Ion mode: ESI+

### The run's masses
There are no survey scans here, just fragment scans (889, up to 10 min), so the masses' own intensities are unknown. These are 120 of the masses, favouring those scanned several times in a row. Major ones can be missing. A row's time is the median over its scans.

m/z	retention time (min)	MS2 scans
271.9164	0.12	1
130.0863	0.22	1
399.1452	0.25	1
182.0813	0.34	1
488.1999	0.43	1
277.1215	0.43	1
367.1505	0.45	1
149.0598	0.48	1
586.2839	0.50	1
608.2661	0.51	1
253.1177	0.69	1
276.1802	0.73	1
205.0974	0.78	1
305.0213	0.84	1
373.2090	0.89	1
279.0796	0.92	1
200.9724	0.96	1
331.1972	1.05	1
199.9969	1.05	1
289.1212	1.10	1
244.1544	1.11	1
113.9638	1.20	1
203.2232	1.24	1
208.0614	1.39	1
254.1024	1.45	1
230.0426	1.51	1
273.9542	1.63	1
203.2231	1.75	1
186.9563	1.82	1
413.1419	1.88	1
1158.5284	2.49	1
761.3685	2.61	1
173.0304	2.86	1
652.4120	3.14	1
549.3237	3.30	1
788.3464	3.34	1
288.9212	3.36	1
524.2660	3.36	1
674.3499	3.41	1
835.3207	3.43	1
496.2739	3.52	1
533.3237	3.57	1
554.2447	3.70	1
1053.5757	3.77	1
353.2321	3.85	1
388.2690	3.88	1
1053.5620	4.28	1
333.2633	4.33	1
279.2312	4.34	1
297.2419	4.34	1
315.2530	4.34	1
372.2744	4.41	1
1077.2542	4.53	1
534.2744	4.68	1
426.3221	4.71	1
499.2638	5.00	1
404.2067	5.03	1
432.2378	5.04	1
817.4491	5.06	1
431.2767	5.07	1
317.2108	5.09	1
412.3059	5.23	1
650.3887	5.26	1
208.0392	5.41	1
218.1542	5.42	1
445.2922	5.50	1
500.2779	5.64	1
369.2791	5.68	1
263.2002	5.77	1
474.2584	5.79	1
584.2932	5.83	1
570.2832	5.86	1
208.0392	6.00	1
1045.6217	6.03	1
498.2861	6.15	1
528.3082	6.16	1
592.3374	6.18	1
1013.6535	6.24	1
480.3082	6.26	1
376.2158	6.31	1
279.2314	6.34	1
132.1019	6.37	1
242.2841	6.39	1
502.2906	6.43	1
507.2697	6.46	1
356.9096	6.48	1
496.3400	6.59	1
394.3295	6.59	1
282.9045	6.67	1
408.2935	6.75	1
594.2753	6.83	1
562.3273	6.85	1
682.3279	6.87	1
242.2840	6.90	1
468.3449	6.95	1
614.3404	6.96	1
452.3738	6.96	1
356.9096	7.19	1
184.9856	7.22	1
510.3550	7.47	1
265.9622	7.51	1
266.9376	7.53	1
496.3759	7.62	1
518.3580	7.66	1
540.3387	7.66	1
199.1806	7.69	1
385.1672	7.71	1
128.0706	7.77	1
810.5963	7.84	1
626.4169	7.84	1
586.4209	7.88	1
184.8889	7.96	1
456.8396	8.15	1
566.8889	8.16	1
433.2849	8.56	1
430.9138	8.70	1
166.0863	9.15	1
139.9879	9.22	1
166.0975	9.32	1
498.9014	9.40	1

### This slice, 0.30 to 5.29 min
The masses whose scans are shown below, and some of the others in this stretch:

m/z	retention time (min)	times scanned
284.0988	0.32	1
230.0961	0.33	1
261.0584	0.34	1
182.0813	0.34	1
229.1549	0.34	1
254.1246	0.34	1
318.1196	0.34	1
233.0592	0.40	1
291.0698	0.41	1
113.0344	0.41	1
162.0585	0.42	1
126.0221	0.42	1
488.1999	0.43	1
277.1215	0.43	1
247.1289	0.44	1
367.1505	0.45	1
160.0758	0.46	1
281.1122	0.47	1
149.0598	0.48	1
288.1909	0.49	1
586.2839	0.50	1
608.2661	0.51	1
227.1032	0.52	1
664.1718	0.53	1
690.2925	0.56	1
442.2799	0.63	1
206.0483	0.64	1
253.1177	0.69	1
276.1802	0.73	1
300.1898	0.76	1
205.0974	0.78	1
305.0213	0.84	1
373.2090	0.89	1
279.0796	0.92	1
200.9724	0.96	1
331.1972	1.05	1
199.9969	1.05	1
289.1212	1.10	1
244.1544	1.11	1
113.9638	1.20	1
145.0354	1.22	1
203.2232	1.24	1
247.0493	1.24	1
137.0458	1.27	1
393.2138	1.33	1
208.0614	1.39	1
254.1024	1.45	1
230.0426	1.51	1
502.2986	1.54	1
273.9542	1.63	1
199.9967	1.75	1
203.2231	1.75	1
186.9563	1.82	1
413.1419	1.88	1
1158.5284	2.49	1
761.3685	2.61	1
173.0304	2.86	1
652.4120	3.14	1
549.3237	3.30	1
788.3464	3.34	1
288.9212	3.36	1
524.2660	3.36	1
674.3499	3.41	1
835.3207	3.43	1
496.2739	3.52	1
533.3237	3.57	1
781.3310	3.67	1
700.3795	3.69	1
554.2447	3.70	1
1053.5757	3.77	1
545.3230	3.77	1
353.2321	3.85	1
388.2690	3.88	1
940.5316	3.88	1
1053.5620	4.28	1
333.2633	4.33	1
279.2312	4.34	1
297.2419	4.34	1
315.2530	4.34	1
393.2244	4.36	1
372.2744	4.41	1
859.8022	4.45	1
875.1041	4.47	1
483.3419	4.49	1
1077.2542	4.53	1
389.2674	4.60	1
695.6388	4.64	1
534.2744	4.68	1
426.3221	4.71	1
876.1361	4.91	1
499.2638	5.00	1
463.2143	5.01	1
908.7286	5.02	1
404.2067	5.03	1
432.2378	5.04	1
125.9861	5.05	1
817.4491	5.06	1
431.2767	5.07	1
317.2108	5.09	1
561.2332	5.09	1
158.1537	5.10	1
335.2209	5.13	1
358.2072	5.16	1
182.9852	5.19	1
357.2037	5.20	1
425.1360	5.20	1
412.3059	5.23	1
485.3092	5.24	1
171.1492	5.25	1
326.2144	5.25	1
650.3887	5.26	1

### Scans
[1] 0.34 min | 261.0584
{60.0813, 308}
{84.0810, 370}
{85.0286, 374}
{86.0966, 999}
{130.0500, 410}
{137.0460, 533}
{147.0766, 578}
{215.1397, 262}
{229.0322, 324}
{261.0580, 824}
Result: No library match. No formula scored well. Mass differences fit CH4O to 229.0322. By mass alone: 137.0460 C5H5N4O+, 130.0500 C5H8NO3+, 85.0286 C4H5O2+, 60.0813 C3H10N+. Possible markers: 85.0286 (the acylcarnitine marker).

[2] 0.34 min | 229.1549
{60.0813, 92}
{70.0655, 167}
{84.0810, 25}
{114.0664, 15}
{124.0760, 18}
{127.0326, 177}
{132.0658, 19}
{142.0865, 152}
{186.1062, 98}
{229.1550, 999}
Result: Ion formula C11H21N2O3+; adduct and structure open. Estimated probability 0.99. Likely class: Carboxylic acids and derivatives.
Peaks: 60.0813 C3H10N+; 70.0655 C4H8N+; 84.0810 C5H10N+; 124.0760 C7H10NO+; 132.0658 C5H10NO3+ (C6H11N lost); 142.0865 C7H12NO2+ (C4H9NO lost); 229.1550 C11H21N2O3+ precursor

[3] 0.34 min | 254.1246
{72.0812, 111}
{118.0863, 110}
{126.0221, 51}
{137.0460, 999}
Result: Tentative composition C10H16N5O3+. Estimated probability 0.71.
Peaks: 72.0812 C4H10N+; 118.0863 C5H12NO2+; 137.0460 C5H5N4O+

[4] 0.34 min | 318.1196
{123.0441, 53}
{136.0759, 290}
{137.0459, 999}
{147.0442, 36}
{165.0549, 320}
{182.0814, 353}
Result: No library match. Ranked ion formulas (unconfirmed): C14H24NO3S2+ 0.74; C14H16N5O4+ 0.26. If right, neutral C14H23NO3S2, [M+H]+. If C14H24NO3S2+: assigned product ions: 182.0814 C9H12NO3+, 165.0549 C9H9O3+, 137.0459 C5H13S2+, 136.0759 C8H10NO+, 123.0441 C7H7O2+.

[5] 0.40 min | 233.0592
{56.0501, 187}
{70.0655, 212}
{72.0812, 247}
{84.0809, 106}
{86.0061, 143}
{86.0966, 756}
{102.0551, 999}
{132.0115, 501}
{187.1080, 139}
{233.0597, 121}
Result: Tentative composition C8H13N2O4S+. Estimated probability 0.54.
Possible structures for C8H12N2O4S [M+H]+ (probability): NC(CCOC(=O)C1CSC=N1)C(=O)O (in silico): 0.11; none of these: 0.89
Peaks: 56.0501 C3H6N+; 70.0655 C4H8N+; 72.0812 C4H10N+; 84.0809 C5H10N+; 86.0061 C3H4NS+; 86.0966 C5H12N+; 102.0551 C4H8NO2+; 132.0115 C4H6NO2S+; 233.0597 C8H13N2O4S+ precursor

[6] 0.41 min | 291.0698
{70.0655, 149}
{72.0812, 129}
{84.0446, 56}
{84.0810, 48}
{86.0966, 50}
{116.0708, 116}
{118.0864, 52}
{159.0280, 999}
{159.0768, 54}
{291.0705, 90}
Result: [M+Na]+ of C10H12N4O5; a weak lead is Inosine, O=c1nc[nH]c2c1ncn2C1OC(CO)C(O)C1O or something close to it. Estimated probability 0.60. Likely class: Purine nucleosides.
Possible structures for C10H12N4O5 [M+Na]+ (probability): Inosine, O=c1nc[nH]c2c1ncn2C1OC(CO)C(O)C1O: 0.41; O=C1N=CN=C2C1C=NN2C1OC(CO)C(O)C1O: 0.04; 2-(hydroxymethyl)-5-(7H-purin-6-yloxy)oxolane-3,4-diol, OCC1OC(Oc2ncnc3nc[nH]c23)C(O)C1O: 0.03; none of these: 0.52
Peaks: 70.0655 C4H8N+; 72.0812 C4H10N+; 84.0446 C4H6NO+; 84.0810 C5H10N+; 116.0708 C5H10NO2+; 159.0280 C5H4N4NaO+; 159.0768 C6H11N2O3+; 291.0705 C10H12N4NaO5+ precursor

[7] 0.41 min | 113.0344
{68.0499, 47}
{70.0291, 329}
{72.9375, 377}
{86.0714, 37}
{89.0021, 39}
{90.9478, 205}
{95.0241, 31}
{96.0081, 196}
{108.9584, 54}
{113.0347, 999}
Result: Likely Uracil, O=c1cc[nH]c(=O)[nH]1 (C4H4N2O2, [M+H]+).

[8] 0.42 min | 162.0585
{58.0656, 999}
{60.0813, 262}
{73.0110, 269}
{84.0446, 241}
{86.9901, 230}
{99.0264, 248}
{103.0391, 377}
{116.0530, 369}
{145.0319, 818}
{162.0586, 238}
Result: Likely formula C6H11NO2S ([M+H]+, ion C6H12NO2S+). Estimated probability 0.87. Likely class: Carboxylic acids and derivatives.
Possible structures for C6H11NO2S [M+H]+ (probability): CC1(C)NC(C(=O)O)CS1: 0.13; 2-ethyl-1,3-thiazolidine-4-carboxylic acid, CCC1NC(C(=O)O)CS1: 0.12; none of these: 0.75
Peaks: 58.0656 C3H8N+; 60.0813 C3H10N+; 73.0110 C3H5S+ (C3H7NO2 lost); 84.0446 C4H6NO+ (C2H6OS lost); 86.9901 C3H3OS+ (C3H9NO lost); 99.0264 C5H7S+ (CH5NO2 lost); 116.0530 C5H10NS+ (CH2O2 lost); 145.0319 C6H9O2S+ (NH3 lost); 162.0586 C6H12NO2S+ precursor

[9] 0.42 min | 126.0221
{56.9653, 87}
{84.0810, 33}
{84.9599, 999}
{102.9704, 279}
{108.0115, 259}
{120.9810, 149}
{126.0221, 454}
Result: [M+H]+ of C2H7NO3S: Taurine, NCCS(=O)(=O)O. Some main peaks are unassigned, so the spectrum may be mixed.

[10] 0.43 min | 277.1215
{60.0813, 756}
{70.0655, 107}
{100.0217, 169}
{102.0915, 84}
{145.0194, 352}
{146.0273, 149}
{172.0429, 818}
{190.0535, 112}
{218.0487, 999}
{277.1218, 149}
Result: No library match. Ranked ion formulas (unconfirmed): C11H21N2O4S+ 0.63. If right, neutral C11H20N2O4S, [M+H]+. If C11H21N2O4S+: fragment formulas: 218.0487 C8H12NO4S+, 190.0535 C7H12NO3S+, 172.0429 C7H10NO2S+, 146.0273 C5H8NO2S+, 102.0915 C5H12NO+, 100.0217 C4H6NS+, 70.0655 C4H8N+, 60.0813 C3H10N+. Mass differences fit C3H9N to 218.0487.

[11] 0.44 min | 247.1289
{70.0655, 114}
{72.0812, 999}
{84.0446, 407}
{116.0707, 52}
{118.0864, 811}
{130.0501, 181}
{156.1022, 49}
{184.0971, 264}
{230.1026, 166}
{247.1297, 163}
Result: Likely gamma-glutamylvaline, CC(C)C(NC(=O)CCC(N)C(=O)O)C(=O)O (C10H18N2O5, [M+H]+). Estimated probability 0.70. Likely class: Carboxylic acids and derivatives.
Possible structures for C10H18N2O5 [M+H]+ (probability): gamma-glutamylvaline, CC(C)C(NC(=O)CCC(N)C(=O)O)C(=O)O: 0.70; 2-amino-5-[[(1S)-1-carboxybutyl]amino]-5-oxopentanoic acid, CCCC(NC(=O)CCC(N)C(=O)O)C(=O)O: 0.04; none of these: 0.26
Peaks: 70.0655 C4H8N+; 72.0812 C4H10N+ valine immonium; 84.0446 C4H6NO+; 116.0707 C5H10NO2+ (piece *NC(C(=O)O)C(C)C); 118.0864 C5H12NO2+ (piece *NC(C(=O)O)C(C)C); 130.0501 C5H8NO3+ (piece *C(=O)CCC(N)C(=O)O); 156.1022 C8H14NO2+ (C2H5NO3 lost); 184.0971 C9H14NO3+ (CH5NO2 lost); 230.1026 C10H16NO5+ (NH3 lost); 247.1297 C10H19N2O5+ precursor

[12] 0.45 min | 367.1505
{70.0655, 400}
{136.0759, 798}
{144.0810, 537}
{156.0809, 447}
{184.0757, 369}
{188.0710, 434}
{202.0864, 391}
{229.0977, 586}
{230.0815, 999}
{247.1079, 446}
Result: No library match. Ranked ion formulas (unconfirmed): C17H23N2O7+ 0.87. If right, neutral C17H22N2O7, [M+H]+. If C17H23N2O7+: assigned ions: 247.1079 C13H15N2O3+, 230.0815 C13H12NO3+, 229.0977 C13H13N2O2+, 202.0864 C12H12NO2+, 188.0710 C11H10NO2+, 184.0757 C12H10NO+, 156.0809 C11H10N+, 144.0810 C10H10N+, 136.0759 C8H10NO+, 70.0655 C4H8N+.

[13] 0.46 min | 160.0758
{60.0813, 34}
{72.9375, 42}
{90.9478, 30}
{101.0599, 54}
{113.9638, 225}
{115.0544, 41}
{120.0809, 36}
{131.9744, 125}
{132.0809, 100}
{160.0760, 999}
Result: Ion formula C10H10NO+; adduct and structure open.

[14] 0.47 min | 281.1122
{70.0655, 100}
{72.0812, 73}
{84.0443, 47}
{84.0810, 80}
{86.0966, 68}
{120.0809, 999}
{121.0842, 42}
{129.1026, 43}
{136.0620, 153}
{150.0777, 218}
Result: Likely H-phe-asp-oh, NC(Cc1ccccc1)C(=O)NC(CC(=O)O)C(=O)O or a close isomer (C13H16N2O5, [M+H]+). Estimated probability 0.72. Likely class: Carboxylic acids and derivatives.
Peaks: 70.0655 C4H8N+; 72.0812 C4H10N+; 84.0443 C4H6NO+; 84.0810 C5H10N+; 86.0966 C5H12N+; 120.0809 C8H10N+; 129.1026 C6H13N2O+

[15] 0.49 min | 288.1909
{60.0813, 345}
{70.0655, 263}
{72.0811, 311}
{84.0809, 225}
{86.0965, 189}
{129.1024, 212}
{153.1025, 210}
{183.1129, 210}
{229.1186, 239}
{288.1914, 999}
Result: Likely formula C13H25N3O4 ([M+H]+, ion C13H26N3O4+). A better scan would help confirm this. Estimated probability 0.75.
Possible structures for C13H25N3O4 [M+H]+ (probability): Val-Val-Ala, CC(NC(=O)C(NC(=O)C(N)C(C)C)C(C)C)C(=O)O: 0.19; Val-Ala-Val, CC(NC(=O)C(N)C(C)C)C(=O)NC(C(=O)O)C(C)C: 0.05; none of these: 0.76
Peaks: 60.0813 C3H10N+; 70.0655 C4H8N+; 72.0811 C4H10N+; 84.0809 C5H10N+; 86.0965 C5H12N+; 129.1024 C6H13N2O+; 153.1025 C8H13N2O+; 183.1129 C9H15N2O2+; 229.1186 C10H17N2O4+ (C3H9N lost); 288.1914 C13H26N3O4+ precursor

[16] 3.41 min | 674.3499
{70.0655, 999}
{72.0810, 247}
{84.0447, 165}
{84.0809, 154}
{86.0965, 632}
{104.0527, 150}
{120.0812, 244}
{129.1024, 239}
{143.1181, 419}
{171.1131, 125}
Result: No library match. No formula scored well. By mass alone: 171.1131 C8H15N2O2+, 143.1181 C7H15N2O+, 129.1024 C6H13N2O+, 120.0812 C8H10N+, 86.0965 C5H12N+, 84.0809 C5H10N+, 84.0447 C4H6NO+, 72.0810 C4H10N+, 70.0655 C4H8N+. Possible markers: 120.0812 (phenylalanine immonium), 86.0965 (leucine or isoleucine immonium), 84.0809 (lysine or pipecolate immonium).

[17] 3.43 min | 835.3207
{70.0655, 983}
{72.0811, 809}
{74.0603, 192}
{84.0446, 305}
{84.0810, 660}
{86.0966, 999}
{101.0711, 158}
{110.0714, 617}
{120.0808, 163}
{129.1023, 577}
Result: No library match. No formula scored well. By mass alone: 129.1023 C6H13N2O+, 120.0808 C8H10N+, 110.0714 C5H8N3+, 101.0711 C4H9N2O+, 86.0966 C5H12N+, 84.0810 C5H10N+, 84.0446 C4H6NO+, 74.0603 C3H8NO+, 72.0811 C4H10N+, 70.0655 C4H8N+. Possible markers: 120.0808 (phenylalanine immonium), 110.0714 (histidine immonium), 86.0966 (leucine or isoleucine immonium).

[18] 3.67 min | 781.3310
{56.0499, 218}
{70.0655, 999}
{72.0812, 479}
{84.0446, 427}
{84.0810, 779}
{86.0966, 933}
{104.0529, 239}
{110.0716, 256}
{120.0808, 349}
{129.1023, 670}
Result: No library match. No formula scored well. By mass alone: 129.1023 C6H13N2O+, 120.0808 C8H10N+, 86.0966 C5H12N+, 84.0810 C5H10N+, 84.0446 C4H6NO+, 72.0812 C4H10N+, 70.0655 C4H8N+, 56.0499 C3H6N+. Possible markers: 120.0808 (phenylalanine immonium), 86.0966 (leucine or isoleucine immonium), 84.0810 (lysine or pipecolate immonium).

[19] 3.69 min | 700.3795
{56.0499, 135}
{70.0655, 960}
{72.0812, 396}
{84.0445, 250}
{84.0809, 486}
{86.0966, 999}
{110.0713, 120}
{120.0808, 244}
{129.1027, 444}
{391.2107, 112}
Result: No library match. No formula scored well. By mass alone: 129.1027 C6H13N2O+, 120.0808 C8H10N+, 110.0713 C5H8N3+, 86.0966 C5H12N+, 84.0809 C5H10N+, 84.0445 C4H6NO+, 72.0812 C4H10N+, 70.0655 C4H8N+, 56.0499 C3H6N+. Possible markers: 120.0808 (phenylalanine immonium), 86.0966 (leucine or isoleucine immonium), 84.0809 (lysine or pipecolate immonium).

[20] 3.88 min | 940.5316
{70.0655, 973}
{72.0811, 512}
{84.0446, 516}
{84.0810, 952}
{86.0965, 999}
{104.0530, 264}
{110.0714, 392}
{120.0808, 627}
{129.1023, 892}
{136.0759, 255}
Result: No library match. No formula scored well. By mass alone: 136.0759 C8H10NO+, 129.1023 C6H13N2O+, 120.0808 C8H10N+, 110.0714 C5H8N3+, 86.0965 C5H12N+, 84.0810 C5H10N+, 84.0446 C4H6NO+, 72.0811 C4H10N+, 70.0655 C4H8N+. Possible markers: 136.0759 (tyrosine immonium), 120.0808 (phenylalanine immonium), 110.0714 (histidine immonium).

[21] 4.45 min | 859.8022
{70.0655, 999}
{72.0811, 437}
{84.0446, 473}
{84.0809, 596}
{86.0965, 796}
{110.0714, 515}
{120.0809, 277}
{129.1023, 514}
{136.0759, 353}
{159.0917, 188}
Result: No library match. No formula scored well. By mass alone: 159.0917 C10H11N2+, 136.0759 C8H10NO+, 129.1023 C6H13N2O+, 120.0809 C8H10N+, 110.0714 C5H8N3+, 86.0965 C5H12N+, 84.0809 C5H10N+, 84.0446 C4H6NO+, 72.0811 C4H10N+, 70.0655 C4H8N+. Possible markers: 159.0917 (tryptophan immonium), 136.0759 (tyrosine immonium), 120.0809 (phenylalanine immonium).

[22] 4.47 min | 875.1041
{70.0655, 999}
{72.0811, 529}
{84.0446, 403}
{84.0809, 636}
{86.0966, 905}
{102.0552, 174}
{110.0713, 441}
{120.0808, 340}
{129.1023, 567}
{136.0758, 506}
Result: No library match. No formula scored well. By mass alone: 136.0758 C8H10NO+, 129.1023 C6H13N2O+, 120.0808 C8H10N+, 110.0713 C5H8N3+, 102.0552 C4H8NO2+, 86.0966 C5H12N+, 84.0809 C5H10N+, 84.0446 C4H6NO+, 72.0811 C4H10N+, 70.0655 C4H8N+. Possible markers: 136.0758 (tyrosine immonium), 120.0808 (phenylalanine immonium), 110.0713 (histidine immonium).

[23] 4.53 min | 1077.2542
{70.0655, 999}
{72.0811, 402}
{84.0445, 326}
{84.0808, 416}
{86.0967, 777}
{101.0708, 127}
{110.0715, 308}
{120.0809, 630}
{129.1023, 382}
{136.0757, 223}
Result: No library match. No formula scored well. By mass alone: 136.0757 C8H10NO+, 129.1023 C6H13N2O+, 120.0809 C8H10N+, 110.0715 C5H8N3+, 101.0708 C4H9N2O+, 86.0967 C5H12N+, 84.0808 C5H10N+, 84.0445 C4H6NO+, 72.0811 C4H10N+, 70.0655 C4H8N+. Possible markers: 136.0757 (tyrosine immonium), 120.0809 (phenylalanine immonium), 110.0715 (histidine immonium).

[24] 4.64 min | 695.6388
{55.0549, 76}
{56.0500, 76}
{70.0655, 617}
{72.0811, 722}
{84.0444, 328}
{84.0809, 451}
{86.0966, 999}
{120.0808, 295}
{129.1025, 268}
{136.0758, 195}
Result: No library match. No formula scored well. By mass alone: 136.0758 C8H10NO+, 129.1025 C6H13N2O+, 120.0808 C8H10N+, 86.0966 C5H12N+, 84.0809 C5H10N+, 84.0444 C4H6NO+, 72.0811 C4H10N+, 70.0655 C4H8N+, 56.0500 C3H6N+, 55.0549 C4H7+. Possible markers: 136.0758 (tyrosine immonium), 120.0808 (phenylalanine immonium), 86.0966 (leucine or isoleucine immonium).

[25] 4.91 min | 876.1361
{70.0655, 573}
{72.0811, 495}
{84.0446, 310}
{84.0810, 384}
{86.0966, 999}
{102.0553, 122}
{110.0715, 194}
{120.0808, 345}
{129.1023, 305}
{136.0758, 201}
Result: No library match. No formula scored well. By mass alone: 136.0758 C8H10NO+, 129.1023 C6H13N2O+, 120.0808 C8H10N+, 110.0715 C5H8N3+, 102.0553 C4H8NO2+, 86.0966 C5H12N+, 84.0810 C5H10N+, 84.0446 C4H6NO+, 72.0811 C4H10N+, 70.0655 C4H8N+. Possible markers: 136.0758 (tyrosine immonium), 120.0808 (phenylalanine immonium), 110.0715 (histidine immonium).

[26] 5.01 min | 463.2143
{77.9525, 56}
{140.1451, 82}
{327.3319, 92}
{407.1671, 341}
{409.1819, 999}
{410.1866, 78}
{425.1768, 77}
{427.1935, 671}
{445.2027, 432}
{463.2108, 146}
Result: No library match. Ranked ion formulas (unconfirmed): C25H35O6S+ 0.33. Mass differences fit H2O to 445.2027, 2 H2O to 427.1935, 3 H2O to 409.1819.

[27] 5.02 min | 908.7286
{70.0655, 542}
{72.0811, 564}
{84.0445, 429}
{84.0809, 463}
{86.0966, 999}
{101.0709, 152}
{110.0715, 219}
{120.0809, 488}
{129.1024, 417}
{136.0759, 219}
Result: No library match. No formula scored well. By mass alone: 136.0759 C8H10NO+, 129.1024 C6H13N2O+, 120.0809 C8H10N+, 110.0715 C5H8N3+, 101.0709 C4H9N2O+, 86.0966 C5H12N+, 84.0809 C5H10N+, 84.0445 C4H6NO+, 72.0811 C4H10N+, 70.0655 C4H8N+. Possible markers: 136.0759 (tyrosine immonium), 120.0809 (phenylalanine immonium), 110.0715 (histidine immonium).

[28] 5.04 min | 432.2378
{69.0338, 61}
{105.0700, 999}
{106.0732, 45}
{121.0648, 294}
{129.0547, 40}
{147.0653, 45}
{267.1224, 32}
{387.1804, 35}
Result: Tentative composition C24H34NO6+. Estimated probability 0.85.
Peaks: 69.0338 C4H5O+; 105.0700 C8H9+; 121.0648 C8H9O+; 129.0547 C6H9O3+; 147.0653 C6H11O4+

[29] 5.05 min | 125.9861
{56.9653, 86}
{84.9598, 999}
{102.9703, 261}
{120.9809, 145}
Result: Likely calcium adduct ion: CaC3H4NO2+. Estimated probability 0.65.

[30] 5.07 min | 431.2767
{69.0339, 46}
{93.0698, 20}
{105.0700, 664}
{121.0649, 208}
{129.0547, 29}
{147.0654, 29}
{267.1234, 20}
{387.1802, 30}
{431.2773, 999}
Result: [M+Na]+ of C24H40O5; a weak lead is cholic acid, CC(CCC(=O)O)C1CCC2C3C(O)CC4CC(O)CCC4(C)C3CC(O)C12C or something close to it. A better scan would help confirm this. Estimated probability 0.53.
Possible structures for C24H40O5 [M+Na]+ (probability): cholic acid, CC(CCC(=O)O)C1CCC2C3C(O)CC4CC(O)CCC4(C)C3CC(O)C12C: 0.09; Muricholic acid, CC(CCC(=O)O)C1CCC2C3C(O)C(O)C4CC(O)CCC4(C)C3CCC12C: 0.07; 6a,12a-Dihydroxylithocholic acid, CC(CCC(=O)O)C1CCC2C3CC(O)C4CC(O)CCC4(C)C3CC(O)C12C: 0.06; 3alpha,11beta,12beta-Trihydroxy-5beta-cholan-24-oic Acid, CC(CCC(=O)O)C1CCC2C3CCC4CC(O)CCC4(C)C3C(O)C(O)C12C: 0.05; 1,3,12-Trihydroxycholan-24-oic acid, CC(CCC(=O)O)C1CCC2C3CCC4CC(O)CC(O)C4(C)C3CC(O)C12C: 0.04; none of these: 0.69
Peaks: 69.0339 C4H5O+; 105.0700 C8H9+; 121.0649 C8H9O+; 129.0547 C6H9O3+; 147.0654 C6H11O4+; 431.2773 C24H40NaO5+ precursor

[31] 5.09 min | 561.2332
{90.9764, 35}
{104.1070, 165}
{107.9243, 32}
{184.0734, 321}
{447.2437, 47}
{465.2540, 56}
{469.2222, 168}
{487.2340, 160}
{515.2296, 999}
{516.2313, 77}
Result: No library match. No formula scored well. Mass differences fit CH2O2 to 515.2296, C2H2O3 to 487.2340. By mass alone: 104.1070 C5H14NO+. Possible markers: 104.1070 (choline).

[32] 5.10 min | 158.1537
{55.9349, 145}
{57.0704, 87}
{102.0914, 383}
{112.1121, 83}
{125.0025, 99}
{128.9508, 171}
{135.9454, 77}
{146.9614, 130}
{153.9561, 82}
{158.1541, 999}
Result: Likely formula C9H19NO ([M+H]+, ion C9H20NO+).

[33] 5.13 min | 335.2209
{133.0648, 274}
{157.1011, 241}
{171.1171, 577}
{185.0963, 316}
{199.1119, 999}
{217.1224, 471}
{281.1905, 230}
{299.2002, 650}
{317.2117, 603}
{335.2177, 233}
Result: Ion formula C20H31O4+; adduct and structure open. Estimated probability 1.00.
Peaks: 133.0648 C9H9O+; 157.1011 C12H13+; 171.1171 C13H15+; 217.1224 C14H17O2+; 281.1905 C20H25O+ (3 H2O lost); 299.2002 C20H27O2+ (2 H2O lost); 317.2117 C20H29O3+ (H2O lost)

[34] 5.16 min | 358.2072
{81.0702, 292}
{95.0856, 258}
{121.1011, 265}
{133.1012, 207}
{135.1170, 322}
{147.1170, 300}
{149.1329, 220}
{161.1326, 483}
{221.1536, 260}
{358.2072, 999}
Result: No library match. No formula scored well. By mass alone: 149.1329 C11H17+, 147.1170 C11H15+, 135.1170 C10H15+, 133.1012 C10H13+, 121.1011 C9H13+, 95.0856 C7H11+, 81.0702 C6H9+.

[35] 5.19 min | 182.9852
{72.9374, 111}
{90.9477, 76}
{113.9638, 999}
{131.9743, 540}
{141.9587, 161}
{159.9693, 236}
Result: Reads as inorganic or metal-containing ion. Estimated probability 0.80.

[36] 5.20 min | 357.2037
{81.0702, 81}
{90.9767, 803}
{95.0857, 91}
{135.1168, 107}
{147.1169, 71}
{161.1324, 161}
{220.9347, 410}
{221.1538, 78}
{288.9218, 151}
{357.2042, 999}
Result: Tentative composition C20H30NaO4+.

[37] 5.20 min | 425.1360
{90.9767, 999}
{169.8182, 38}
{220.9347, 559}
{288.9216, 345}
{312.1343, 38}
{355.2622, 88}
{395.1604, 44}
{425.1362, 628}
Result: Tentative composition C22H26KO6+. Another ion of the same compound would help confirm this. Some main peaks are unassigned, so the spectrum may be mixed.

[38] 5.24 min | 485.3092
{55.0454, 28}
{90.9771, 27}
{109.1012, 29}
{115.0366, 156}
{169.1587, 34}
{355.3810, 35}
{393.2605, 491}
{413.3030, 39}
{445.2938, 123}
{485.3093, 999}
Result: Tentative composition C24H46NaO8+. A better scan would help confirm this. Estimated probability 0.89.
Peaks: 109.1012 C8H13+; 115.0366 C3H8NaO3+; 169.1587 C11H21O+; 393.2605 C21H38NaO5+ (C3H8O3 lost); 485.3093 C24H46NaO8+ precursor

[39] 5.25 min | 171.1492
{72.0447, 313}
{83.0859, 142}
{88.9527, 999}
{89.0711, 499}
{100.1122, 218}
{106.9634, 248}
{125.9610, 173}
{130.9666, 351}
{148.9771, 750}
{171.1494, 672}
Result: Likely formula C9H18N2O ([M+H]+, ion C9H19N2O+). Some main peaks are unassigned, so the spectrum may be mixed.

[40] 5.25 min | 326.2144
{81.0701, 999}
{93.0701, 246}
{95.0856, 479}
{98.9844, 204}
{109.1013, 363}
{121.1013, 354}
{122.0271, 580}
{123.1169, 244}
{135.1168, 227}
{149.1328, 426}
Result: Likely S-farnesylcysteine, CC(C)=CCCC(C)=CCCC(C)=CCSCC(N)C(=O)O (C18H31NO2S, [M+H]+). Estimated probability 0.70. Likely class: Prenol lipids.
Possible structures for C18H31NO2S [M+H]+ (probability): S-farnesylcysteine, CC(C)=CCCC(C)=CCCC(C)=CCSCC(N)C(=O)O: 0.70; CC(C)=CCCC(C)=CCCC(C)=CCNC(CS)C(=O)O: 0.08; none of these: 0.22
Peaks: 81.0701 C6H9+; 93.0701 C7H9+; 95.0856 C7H11+; 109.1013 C8H13+; 121.1013 C9H13+; 122.0271 C3H8NO2S+; 123.1169 C9H15+ (piece *C=C(C)CCC=C(C)C); 135.1168 C10H15+; 149.1328 C11H17+

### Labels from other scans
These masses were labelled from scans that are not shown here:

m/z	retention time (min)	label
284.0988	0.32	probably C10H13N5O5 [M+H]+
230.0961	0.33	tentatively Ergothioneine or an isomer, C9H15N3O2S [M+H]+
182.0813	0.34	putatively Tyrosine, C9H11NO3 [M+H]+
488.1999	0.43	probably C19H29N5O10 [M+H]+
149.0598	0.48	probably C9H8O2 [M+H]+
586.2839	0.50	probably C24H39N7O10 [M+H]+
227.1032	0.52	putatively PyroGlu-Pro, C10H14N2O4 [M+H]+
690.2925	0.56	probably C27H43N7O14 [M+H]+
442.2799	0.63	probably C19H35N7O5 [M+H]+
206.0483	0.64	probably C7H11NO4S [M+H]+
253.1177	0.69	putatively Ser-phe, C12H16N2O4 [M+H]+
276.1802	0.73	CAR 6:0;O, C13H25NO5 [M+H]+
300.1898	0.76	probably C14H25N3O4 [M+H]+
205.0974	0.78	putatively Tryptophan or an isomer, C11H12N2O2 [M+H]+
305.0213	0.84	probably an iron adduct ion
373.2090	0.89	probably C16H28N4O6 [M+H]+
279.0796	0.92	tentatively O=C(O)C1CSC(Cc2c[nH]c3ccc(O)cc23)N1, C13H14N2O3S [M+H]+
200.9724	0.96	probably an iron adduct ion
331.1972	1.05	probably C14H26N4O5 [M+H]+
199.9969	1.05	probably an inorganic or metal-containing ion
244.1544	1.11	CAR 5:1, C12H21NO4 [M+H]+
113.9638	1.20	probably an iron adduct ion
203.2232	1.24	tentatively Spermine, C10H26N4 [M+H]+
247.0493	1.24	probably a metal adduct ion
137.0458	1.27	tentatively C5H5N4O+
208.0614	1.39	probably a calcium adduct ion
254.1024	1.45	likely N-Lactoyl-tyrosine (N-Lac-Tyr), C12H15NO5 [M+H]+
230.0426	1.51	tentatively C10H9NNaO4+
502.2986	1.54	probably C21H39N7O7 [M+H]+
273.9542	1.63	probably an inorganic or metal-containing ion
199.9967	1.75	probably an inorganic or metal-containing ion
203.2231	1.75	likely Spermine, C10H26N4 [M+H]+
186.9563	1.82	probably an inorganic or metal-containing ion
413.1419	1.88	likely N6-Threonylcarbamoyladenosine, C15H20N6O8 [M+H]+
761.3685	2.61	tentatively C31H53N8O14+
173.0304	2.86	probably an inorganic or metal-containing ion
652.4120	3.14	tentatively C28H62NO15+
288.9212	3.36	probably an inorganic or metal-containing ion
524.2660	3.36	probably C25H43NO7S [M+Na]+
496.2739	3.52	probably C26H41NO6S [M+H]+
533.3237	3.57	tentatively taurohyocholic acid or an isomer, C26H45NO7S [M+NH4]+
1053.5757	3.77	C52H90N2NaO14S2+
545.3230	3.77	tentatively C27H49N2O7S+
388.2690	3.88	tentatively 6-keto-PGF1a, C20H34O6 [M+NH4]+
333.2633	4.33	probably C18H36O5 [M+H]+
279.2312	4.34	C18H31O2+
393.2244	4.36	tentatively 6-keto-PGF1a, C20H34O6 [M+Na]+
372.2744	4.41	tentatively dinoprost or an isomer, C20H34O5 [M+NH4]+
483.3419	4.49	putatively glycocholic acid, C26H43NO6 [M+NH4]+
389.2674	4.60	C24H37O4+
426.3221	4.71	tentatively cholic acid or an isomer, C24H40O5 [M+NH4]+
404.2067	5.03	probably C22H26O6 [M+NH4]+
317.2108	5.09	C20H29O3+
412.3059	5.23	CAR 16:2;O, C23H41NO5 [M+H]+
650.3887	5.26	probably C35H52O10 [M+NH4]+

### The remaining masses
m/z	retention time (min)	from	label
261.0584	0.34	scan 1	unlabelled
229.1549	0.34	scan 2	C11H21N2O3+
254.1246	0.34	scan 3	tentatively C10H16N5O3+
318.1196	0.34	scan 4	unlabelled
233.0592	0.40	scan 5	tentatively C8H13N2O4S+
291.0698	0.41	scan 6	tentatively Inosine or an isomer, C10H12N4O5 [M+Na]+
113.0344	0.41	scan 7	likely Uracil, C4H4N2O2 [M+H]+
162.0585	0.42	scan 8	probably C6H11NO2S [M+H]+
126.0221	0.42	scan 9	likely Taurine, C2H7NO3S [M+H]+ (the spectrum may be mixed)
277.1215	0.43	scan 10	unlabelled
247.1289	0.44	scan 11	likely gamma-glutamylvaline, C10H18N2O5 [M+H]+
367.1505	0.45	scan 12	unlabelled
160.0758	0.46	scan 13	probably C10H10NO+
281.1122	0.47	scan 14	likely H-phe-asp-oh or an isomer, C13H16N2O5 [M+H]+
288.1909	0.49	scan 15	probably C13H25N3O4 [M+H]+
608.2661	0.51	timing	probably [M+Na]+ of the molecule that gives 586.2839 (C24H39N7O10)
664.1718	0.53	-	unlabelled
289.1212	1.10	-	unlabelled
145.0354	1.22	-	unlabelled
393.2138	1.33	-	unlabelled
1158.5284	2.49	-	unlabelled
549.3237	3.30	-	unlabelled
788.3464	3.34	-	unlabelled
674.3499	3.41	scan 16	unlabelled
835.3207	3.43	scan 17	unlabelled
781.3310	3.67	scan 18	unlabelled
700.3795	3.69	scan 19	unlabelled
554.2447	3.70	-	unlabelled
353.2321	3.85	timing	probably [M+H-H2O]+ of the molecule that gives 388.2690 (tentatively 6-keto-PGF1a)
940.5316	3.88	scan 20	unlabelled
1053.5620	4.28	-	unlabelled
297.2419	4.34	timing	probably [M+H-2H2O]+ of the molecule that gives 333.2633 (C18H36O5)
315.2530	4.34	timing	probably [M+H-H2O]+ of the molecule that gives 333.2633 (C18H36O5)
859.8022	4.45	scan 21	unlabelled
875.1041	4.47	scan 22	unlabelled
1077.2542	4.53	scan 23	unlabelled
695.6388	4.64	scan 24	unlabelled
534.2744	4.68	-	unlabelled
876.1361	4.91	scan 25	unlabelled
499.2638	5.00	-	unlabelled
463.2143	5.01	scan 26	unlabelled
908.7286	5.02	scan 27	unlabelled
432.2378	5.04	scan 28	tentatively C24H34NO6+
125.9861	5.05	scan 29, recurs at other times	probably a calcium adduct ion (perhaps background, or a peak's tail)
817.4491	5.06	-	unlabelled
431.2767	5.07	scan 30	tentatively cholic acid or an isomer, C24H40O5 [M+Na]+
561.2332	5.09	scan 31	unlabelled
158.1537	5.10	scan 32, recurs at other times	probably C9H19NO [M+H]+ (perhaps background, or a peak's tail)
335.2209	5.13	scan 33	C20H31O4+
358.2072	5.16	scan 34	unlabelled
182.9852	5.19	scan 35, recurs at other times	probably an inorganic or metal-containing ion (perhaps background, or a peak's tail)
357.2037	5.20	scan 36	tentatively C20H30NaO4+
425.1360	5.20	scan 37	tentatively C22H26KO6+ (the spectrum may be mixed)
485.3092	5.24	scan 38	tentatively C24H46NaO8+
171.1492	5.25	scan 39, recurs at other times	probably C9H18N2O [M+H]+ (the spectrum may be mixed) (perhaps background, or a peak's tail)
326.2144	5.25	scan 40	likely S-farnesylcysteine, C18H31NO2S [M+H]+

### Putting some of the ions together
- At 0.50 min, 2 masses probably come from one molecule, C24H39N7O10: 586.2839 [M+H]+ and 608.2661 [M+Na]+.
- At 3.88 min, 2 masses probably come from one molecule, tentatively 6-keto-PGF1a (C20H34O6): 388.2690 [M+NH4]+ and 353.2321 [M+H-H2O]+.
- At 4.33 min, 3 masses probably come from one molecule, C18H36O5: 333.2633 [M+H]+, 315.2530 [M+H-H2O]+ and 297.2419 [M+H-2H2O]+.